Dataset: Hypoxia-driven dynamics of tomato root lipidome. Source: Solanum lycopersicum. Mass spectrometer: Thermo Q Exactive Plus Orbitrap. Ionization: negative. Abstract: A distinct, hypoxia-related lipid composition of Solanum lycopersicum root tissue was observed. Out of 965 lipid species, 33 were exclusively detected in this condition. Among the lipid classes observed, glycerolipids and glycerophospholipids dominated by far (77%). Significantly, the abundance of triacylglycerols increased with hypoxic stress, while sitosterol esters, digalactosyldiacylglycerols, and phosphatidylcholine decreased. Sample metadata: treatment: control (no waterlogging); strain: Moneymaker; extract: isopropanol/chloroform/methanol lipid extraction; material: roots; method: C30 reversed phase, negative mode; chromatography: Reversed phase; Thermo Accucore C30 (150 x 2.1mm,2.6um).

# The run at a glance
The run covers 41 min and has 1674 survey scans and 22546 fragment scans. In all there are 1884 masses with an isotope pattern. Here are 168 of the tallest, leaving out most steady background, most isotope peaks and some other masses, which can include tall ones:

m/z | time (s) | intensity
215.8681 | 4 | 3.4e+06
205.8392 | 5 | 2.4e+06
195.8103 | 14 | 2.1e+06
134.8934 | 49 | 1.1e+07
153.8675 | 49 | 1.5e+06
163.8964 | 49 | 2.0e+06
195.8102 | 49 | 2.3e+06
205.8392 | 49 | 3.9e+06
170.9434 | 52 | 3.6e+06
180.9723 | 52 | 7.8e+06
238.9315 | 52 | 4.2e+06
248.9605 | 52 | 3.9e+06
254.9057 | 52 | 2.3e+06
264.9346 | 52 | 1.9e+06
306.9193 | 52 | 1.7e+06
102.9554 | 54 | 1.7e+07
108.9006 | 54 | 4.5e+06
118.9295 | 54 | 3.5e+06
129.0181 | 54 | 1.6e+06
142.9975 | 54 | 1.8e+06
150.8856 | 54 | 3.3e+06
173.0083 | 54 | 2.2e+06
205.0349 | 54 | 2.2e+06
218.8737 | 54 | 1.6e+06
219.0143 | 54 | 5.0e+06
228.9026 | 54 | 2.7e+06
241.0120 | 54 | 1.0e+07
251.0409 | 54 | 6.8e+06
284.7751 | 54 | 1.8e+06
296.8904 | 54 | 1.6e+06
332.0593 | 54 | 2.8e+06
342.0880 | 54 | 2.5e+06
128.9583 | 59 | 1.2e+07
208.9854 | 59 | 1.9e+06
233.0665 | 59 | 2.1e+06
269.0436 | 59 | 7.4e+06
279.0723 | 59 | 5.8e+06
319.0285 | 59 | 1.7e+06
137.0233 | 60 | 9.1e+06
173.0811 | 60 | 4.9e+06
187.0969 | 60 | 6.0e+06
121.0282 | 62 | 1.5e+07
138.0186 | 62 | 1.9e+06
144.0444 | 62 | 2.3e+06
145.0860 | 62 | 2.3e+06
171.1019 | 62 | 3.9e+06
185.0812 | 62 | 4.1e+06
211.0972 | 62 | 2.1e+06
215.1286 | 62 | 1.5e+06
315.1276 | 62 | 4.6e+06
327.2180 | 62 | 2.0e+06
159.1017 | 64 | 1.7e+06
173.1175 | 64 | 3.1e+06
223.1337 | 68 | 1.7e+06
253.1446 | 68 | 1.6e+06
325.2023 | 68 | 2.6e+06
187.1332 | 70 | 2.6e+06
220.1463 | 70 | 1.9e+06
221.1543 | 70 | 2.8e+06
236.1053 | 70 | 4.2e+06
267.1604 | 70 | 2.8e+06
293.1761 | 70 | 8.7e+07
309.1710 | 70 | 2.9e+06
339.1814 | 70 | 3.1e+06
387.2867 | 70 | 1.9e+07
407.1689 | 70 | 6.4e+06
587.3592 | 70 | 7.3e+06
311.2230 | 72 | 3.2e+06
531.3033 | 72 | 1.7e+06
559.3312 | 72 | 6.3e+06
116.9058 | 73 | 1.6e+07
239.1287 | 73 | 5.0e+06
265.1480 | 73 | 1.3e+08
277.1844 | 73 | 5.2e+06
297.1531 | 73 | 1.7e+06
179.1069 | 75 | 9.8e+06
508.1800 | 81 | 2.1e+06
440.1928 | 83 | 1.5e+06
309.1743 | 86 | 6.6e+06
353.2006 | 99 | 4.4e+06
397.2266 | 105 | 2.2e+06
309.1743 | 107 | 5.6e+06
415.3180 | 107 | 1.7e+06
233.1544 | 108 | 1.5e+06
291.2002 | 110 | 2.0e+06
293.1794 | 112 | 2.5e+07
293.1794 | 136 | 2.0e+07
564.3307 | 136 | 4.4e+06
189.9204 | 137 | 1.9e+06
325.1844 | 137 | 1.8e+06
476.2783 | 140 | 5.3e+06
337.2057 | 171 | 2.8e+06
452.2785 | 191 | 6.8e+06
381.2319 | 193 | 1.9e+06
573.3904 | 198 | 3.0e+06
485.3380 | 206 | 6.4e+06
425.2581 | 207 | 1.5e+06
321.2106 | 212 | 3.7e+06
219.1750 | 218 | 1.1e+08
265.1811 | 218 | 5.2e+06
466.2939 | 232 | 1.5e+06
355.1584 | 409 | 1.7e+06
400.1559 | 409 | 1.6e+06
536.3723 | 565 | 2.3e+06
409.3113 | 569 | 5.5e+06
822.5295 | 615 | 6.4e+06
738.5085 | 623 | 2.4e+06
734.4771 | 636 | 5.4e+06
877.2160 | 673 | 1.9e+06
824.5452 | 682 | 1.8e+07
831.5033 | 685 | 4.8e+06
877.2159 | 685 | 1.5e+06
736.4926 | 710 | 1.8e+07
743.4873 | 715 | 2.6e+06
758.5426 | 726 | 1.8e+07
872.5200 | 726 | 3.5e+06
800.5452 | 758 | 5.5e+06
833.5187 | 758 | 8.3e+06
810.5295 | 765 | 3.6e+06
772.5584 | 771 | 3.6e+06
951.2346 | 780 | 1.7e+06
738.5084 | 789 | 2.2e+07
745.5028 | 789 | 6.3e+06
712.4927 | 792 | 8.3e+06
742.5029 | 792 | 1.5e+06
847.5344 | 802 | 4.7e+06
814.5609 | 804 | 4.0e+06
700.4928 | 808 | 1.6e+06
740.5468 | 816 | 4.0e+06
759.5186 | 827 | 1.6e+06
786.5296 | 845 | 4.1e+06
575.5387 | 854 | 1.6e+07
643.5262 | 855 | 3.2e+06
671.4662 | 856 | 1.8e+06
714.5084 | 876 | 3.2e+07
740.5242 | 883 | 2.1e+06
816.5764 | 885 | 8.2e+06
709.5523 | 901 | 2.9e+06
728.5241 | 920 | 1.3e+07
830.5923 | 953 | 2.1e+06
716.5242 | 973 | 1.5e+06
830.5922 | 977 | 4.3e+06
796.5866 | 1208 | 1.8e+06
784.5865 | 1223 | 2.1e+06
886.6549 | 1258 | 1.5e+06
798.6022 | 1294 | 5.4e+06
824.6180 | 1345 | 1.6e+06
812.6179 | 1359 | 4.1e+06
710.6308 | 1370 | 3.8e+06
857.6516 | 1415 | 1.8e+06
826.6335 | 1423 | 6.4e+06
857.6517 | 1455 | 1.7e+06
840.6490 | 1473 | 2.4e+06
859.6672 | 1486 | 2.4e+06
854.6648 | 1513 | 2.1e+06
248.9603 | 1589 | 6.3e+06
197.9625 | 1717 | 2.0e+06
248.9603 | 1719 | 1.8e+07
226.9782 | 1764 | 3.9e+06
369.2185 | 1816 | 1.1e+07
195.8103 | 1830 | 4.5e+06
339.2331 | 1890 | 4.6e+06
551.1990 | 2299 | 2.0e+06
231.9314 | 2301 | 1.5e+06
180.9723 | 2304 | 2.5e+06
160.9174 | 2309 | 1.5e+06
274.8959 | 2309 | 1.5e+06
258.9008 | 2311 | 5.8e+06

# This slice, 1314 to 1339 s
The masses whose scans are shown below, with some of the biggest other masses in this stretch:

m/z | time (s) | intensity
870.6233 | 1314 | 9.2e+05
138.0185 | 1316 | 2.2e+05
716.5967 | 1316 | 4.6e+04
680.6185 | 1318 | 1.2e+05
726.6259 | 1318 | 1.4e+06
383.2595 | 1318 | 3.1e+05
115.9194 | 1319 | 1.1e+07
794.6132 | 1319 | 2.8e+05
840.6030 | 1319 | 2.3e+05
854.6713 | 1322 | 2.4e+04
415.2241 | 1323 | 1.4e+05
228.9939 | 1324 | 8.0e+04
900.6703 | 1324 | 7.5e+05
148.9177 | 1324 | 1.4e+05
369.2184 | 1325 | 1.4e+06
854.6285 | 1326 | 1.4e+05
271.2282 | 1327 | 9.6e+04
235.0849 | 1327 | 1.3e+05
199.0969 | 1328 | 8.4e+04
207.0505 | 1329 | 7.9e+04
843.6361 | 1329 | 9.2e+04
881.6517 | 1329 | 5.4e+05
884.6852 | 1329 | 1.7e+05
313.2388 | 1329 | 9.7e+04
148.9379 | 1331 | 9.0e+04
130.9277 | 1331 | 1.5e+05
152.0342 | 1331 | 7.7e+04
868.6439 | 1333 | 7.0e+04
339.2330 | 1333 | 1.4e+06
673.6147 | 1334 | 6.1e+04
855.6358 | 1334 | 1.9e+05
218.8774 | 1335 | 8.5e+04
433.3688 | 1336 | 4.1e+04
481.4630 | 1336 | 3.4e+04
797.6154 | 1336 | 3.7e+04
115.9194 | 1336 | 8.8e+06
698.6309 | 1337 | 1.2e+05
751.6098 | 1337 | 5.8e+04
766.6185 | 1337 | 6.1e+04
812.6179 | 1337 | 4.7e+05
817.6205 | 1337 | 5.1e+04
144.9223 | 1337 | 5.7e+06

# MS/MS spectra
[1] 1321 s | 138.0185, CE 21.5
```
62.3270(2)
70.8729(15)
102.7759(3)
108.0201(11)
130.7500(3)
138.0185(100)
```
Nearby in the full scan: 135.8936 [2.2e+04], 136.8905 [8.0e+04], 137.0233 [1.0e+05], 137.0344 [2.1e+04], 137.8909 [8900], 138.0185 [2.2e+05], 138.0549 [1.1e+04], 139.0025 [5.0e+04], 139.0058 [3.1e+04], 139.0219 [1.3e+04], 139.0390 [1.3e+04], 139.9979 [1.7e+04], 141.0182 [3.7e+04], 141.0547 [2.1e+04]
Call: Reads as inorganic or metal-containing ion. This scan alone may not settle the call.

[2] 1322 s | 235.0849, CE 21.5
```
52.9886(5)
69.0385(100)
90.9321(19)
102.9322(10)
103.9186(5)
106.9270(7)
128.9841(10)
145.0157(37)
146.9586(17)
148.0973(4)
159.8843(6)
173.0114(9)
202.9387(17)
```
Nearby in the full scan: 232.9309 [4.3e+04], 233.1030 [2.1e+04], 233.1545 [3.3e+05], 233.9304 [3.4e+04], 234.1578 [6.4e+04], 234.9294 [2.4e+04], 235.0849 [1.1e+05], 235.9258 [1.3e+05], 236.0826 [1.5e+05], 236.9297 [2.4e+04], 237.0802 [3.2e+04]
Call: Reads as inorganic or metal-containing ion. This scan alone may not settle the call.

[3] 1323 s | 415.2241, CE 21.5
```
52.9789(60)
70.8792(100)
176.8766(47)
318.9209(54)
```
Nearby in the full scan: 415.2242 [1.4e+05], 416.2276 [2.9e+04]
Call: Ion formula probably C23H31N2O5-. Much of the strong signal is not assigned to this ion.

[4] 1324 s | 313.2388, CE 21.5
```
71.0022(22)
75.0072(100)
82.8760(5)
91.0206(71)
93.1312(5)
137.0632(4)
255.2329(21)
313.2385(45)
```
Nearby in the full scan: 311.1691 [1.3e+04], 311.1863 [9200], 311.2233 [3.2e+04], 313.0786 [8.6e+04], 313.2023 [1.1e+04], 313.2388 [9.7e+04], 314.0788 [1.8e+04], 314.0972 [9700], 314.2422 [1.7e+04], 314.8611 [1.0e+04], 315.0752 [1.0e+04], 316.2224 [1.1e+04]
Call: Ion formula C18H33O4-; adduct and structure open. This scan alone may not settle the call. Much of the strong signal is not assigned to this ion. The spectrum may be mixed.

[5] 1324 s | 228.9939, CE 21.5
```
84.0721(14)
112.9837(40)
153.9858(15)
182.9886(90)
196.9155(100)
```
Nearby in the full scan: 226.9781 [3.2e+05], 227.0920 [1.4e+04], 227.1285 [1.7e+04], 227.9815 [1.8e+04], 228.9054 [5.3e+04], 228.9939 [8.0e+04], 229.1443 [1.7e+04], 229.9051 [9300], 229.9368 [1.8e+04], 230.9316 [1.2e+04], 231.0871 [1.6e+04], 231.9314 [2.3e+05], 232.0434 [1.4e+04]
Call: Neutral losses: CH2O2 to 182.9886. Ion formula probably C4H3F6O4-. Another ion of the same compound would help confirm this.

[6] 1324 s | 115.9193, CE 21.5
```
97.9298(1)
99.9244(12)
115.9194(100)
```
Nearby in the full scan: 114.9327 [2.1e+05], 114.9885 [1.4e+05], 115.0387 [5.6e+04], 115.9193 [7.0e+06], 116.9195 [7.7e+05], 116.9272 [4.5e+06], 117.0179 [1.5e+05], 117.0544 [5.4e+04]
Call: Reads as inorganic or metal-containing ion. This scan alone may not settle the call.

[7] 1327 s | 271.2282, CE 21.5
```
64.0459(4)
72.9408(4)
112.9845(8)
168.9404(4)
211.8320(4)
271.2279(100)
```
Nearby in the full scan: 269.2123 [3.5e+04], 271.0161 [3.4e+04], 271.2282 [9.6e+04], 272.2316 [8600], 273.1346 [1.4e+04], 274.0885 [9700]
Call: Ion formula C16H31O3-; adduct and structure open. This scan alone may not settle the call.

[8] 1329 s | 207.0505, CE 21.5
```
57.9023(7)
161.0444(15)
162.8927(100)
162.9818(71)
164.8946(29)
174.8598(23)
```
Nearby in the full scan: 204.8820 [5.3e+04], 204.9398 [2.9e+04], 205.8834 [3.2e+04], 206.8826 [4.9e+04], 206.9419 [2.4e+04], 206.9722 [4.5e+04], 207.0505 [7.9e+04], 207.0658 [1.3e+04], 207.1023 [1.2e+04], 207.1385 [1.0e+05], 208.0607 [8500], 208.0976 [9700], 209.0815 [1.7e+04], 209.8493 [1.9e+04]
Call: Reads as inorganic or metal-containing ion. The spectrum may be mixed.

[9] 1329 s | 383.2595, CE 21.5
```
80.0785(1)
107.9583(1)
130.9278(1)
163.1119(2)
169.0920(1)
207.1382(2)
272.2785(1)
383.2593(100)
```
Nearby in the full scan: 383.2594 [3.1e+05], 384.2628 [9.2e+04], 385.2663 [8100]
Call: Ion formula C25H35O3-; adduct and structure open. This scan alone may not settle the call.

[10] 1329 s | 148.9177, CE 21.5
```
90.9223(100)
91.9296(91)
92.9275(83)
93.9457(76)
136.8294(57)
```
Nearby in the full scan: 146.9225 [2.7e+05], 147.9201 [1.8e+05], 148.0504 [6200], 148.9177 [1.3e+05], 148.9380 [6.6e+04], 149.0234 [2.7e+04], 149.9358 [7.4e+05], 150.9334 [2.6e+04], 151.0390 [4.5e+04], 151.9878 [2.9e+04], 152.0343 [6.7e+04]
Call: Reads as inorganic or metal-containing ion.

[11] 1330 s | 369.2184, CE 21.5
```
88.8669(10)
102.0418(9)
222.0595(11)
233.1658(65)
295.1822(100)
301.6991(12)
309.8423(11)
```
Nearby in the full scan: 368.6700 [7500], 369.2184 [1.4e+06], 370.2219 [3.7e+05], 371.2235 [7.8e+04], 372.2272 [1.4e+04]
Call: Ion formula probably C22H29N2O3-. This scan alone may not settle the call.

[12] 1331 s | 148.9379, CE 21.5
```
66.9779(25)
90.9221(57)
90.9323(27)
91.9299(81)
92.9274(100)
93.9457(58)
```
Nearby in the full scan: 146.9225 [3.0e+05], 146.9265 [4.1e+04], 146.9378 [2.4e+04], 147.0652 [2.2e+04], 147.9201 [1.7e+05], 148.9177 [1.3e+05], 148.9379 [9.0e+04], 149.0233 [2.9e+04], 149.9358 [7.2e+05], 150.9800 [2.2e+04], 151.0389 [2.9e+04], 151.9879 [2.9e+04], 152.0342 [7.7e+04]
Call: Reads as inorganic or metal-containing ion. The spectrum may be mixed.

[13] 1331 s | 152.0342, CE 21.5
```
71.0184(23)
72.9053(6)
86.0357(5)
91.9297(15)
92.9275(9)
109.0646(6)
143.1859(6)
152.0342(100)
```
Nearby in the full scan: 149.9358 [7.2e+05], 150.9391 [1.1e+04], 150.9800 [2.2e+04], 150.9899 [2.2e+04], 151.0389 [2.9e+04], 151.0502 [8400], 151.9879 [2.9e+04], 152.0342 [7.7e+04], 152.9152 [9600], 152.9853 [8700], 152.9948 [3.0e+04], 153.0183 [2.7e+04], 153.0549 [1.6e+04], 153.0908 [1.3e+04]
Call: Reads as inorganic or metal-containing ion. This scan alone may not settle the call.

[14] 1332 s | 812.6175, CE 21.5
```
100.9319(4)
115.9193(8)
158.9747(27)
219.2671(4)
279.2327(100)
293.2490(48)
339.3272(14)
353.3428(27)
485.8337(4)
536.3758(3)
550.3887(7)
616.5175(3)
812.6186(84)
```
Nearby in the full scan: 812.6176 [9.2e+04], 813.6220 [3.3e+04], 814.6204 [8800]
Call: Ion formula C46H87NO8P-; adduct and structure open.

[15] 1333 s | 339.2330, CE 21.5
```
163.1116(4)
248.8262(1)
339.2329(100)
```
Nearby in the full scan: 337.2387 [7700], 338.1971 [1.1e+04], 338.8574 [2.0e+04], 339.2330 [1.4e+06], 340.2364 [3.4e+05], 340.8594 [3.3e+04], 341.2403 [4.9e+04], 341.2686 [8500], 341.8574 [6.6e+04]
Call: Likely 2,2`-Methylenebis(6-tert-butyl-p-cresol), Cc1cc(Cc2cc(C)cc(C(C)(C)C)c2O)c(O)c(C(C)(C)C)c1 (C23H32O2, [M-H]-).

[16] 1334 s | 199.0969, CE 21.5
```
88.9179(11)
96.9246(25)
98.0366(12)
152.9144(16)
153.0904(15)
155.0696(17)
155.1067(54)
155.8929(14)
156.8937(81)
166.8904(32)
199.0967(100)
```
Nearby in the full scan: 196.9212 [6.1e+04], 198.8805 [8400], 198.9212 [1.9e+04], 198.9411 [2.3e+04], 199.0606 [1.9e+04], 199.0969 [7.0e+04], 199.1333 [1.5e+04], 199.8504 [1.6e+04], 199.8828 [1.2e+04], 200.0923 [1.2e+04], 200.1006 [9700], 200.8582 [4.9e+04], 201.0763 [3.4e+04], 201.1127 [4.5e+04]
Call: Neutral losses: CO2 to 155.1067. The spectrum may be mixed.

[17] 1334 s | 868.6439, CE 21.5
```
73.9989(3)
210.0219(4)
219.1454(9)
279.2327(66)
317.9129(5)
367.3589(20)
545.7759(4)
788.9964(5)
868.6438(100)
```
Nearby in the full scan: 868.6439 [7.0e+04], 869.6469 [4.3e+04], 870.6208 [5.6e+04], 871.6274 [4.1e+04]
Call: Ion formula probably C49H91NO9P-.
Structure candidates for C49H92NO9P [M-H]-, most likely first:
CCCCCC=CCC=CCCCCCCCC(=O)OC(COC(=O)CCCCCCCCCCCCCCC)COP(=O)(O)OCCNC(=O)CCCCCCCCC 17%
CCCCCC=CCC=CCCCCCCCC(=O)OCC(COP(=O)(O)OCCNC(=O)CCCCC)OC(=O)CCCCCCCCCCCCCCCCCCC 4%
CCCCCC=CCC=CCCCCCCCC(=O)OCC(COP(=O)(O)OCCNC(=O)CCCCCCC)OC(=O)CCCCCCCCCCCCCCCCC 4%
other 75%

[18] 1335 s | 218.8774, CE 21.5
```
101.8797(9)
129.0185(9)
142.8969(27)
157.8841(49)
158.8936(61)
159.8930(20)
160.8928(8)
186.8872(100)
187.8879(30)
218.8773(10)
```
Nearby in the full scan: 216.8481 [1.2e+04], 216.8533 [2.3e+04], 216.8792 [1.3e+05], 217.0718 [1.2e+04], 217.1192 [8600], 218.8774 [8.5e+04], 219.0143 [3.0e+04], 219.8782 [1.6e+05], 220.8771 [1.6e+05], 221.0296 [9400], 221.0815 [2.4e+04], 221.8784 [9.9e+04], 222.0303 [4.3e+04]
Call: Reads as inorganic or metal-containing ion.

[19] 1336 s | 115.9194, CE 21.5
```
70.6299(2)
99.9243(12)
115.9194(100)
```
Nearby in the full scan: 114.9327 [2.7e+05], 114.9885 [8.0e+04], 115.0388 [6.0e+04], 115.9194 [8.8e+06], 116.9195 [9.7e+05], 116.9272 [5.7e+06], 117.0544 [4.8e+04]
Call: Reads as inorganic or metal-containing ion. This scan alone may not settle the call.

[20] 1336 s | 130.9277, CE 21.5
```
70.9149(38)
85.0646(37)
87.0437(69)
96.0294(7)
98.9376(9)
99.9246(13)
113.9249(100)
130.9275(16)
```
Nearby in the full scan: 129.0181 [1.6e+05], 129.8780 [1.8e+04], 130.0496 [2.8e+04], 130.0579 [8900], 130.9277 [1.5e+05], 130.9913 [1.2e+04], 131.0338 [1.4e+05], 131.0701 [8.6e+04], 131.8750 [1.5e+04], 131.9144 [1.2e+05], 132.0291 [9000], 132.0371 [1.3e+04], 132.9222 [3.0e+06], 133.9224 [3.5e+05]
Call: Reads as inorganic or metal-containing ion. The spectrum may be mixed.

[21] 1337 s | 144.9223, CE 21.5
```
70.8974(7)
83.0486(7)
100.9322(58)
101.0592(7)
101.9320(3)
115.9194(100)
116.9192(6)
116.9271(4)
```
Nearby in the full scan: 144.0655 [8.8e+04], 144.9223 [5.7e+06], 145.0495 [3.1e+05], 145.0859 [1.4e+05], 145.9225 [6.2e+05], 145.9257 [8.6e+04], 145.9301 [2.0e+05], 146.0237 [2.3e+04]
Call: Reads as inorganic or metal-containing ion.

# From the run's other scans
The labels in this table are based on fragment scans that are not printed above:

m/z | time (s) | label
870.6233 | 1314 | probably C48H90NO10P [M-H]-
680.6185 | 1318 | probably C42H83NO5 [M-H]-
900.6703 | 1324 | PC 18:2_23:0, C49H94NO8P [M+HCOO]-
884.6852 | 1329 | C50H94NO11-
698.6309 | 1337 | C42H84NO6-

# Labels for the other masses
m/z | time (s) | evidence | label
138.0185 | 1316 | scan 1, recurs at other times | probably an inorganic or metal-containing ion (perhaps background, or a peak's tail)
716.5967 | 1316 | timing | probably [M+Cl]- of the molecule that gives 680.6185 (C42H83NO5)
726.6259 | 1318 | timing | probably [M+HCOO]- of the molecule that gives 680.6185 (C42H83NO5)
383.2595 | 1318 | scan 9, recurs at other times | probably C25H35O3- (perhaps background, or a peak's tail)
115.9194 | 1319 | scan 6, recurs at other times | probably an inorganic or metal-containing ion (perhaps background, or a peak's tail)
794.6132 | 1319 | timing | probably [M+CF3COO]- of the molecule that gives 680.6185 (C42H83NO5)
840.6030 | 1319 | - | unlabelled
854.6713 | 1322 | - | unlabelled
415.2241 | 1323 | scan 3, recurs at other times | tentatively C23H31N2O5- (the spectrum may be mixed) (perhaps background, or a peak's tail)
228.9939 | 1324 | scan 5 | tentatively C4H3F6O4-
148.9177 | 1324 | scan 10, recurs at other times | probably an inorganic or metal-containing ion (perhaps background, or a peak's tail)
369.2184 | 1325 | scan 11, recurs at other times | tentatively C22H29N2O3- (perhaps background, or a peak's tail)
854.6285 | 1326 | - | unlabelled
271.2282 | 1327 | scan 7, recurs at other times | probably C16H31O3- (perhaps background, or a peak's tail)
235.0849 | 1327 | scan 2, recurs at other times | probably an inorganic or metal-containing ion (perhaps background, or a peak's tail)
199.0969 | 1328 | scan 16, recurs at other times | unlabelled (perhaps background, or a peak's tail)
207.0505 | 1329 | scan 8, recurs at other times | probably an inorganic or metal-containing ion (perhaps background, or a peak's tail)
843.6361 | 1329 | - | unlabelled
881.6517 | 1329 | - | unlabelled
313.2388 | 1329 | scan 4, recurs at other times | probably C18H33O4- (the spectrum may be mixed) (perhaps background, or a peak's tail)
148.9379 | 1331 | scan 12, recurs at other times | probably an inorganic or metal-containing ion (perhaps background, or a peak's tail)
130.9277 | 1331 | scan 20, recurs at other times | probably an inorganic or metal-containing ion (perhaps background, or a peak's tail)
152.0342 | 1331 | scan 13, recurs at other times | probably an inorganic or metal-containing ion (perhaps background, or a peak's tail)
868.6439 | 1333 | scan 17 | tentatively C49H91NO9P-
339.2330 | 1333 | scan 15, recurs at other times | likely 2,2`-Methylenebis(6-tert-butyl-p-cresol), C23H32O2 [M-H]-, usually a lab contaminant (perhaps background, or a peak's tail)
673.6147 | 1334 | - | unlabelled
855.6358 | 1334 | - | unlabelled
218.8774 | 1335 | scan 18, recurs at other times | probably an inorganic or metal-containing ion (perhaps background, or a peak's tail)
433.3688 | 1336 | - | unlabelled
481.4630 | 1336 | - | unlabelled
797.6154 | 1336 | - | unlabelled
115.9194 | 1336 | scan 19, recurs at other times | probably an inorganic or metal-containing ion (perhaps background, or a peak's tail)
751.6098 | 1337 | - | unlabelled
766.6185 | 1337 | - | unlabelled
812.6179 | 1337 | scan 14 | C46H87NO8P-
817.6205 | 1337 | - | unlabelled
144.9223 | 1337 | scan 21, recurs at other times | probably an inorganic or metal-containing ion (perhaps background, or a peak's tail)

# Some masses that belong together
- At 1318 s, 4 masses probably come from one molecule, C42H83NO5: 680.6185 [M-H]-, 726.6259 [M+HCOO]-, 716.5967 [M+Cl]- and 794.6132 [M+CF3COO]-.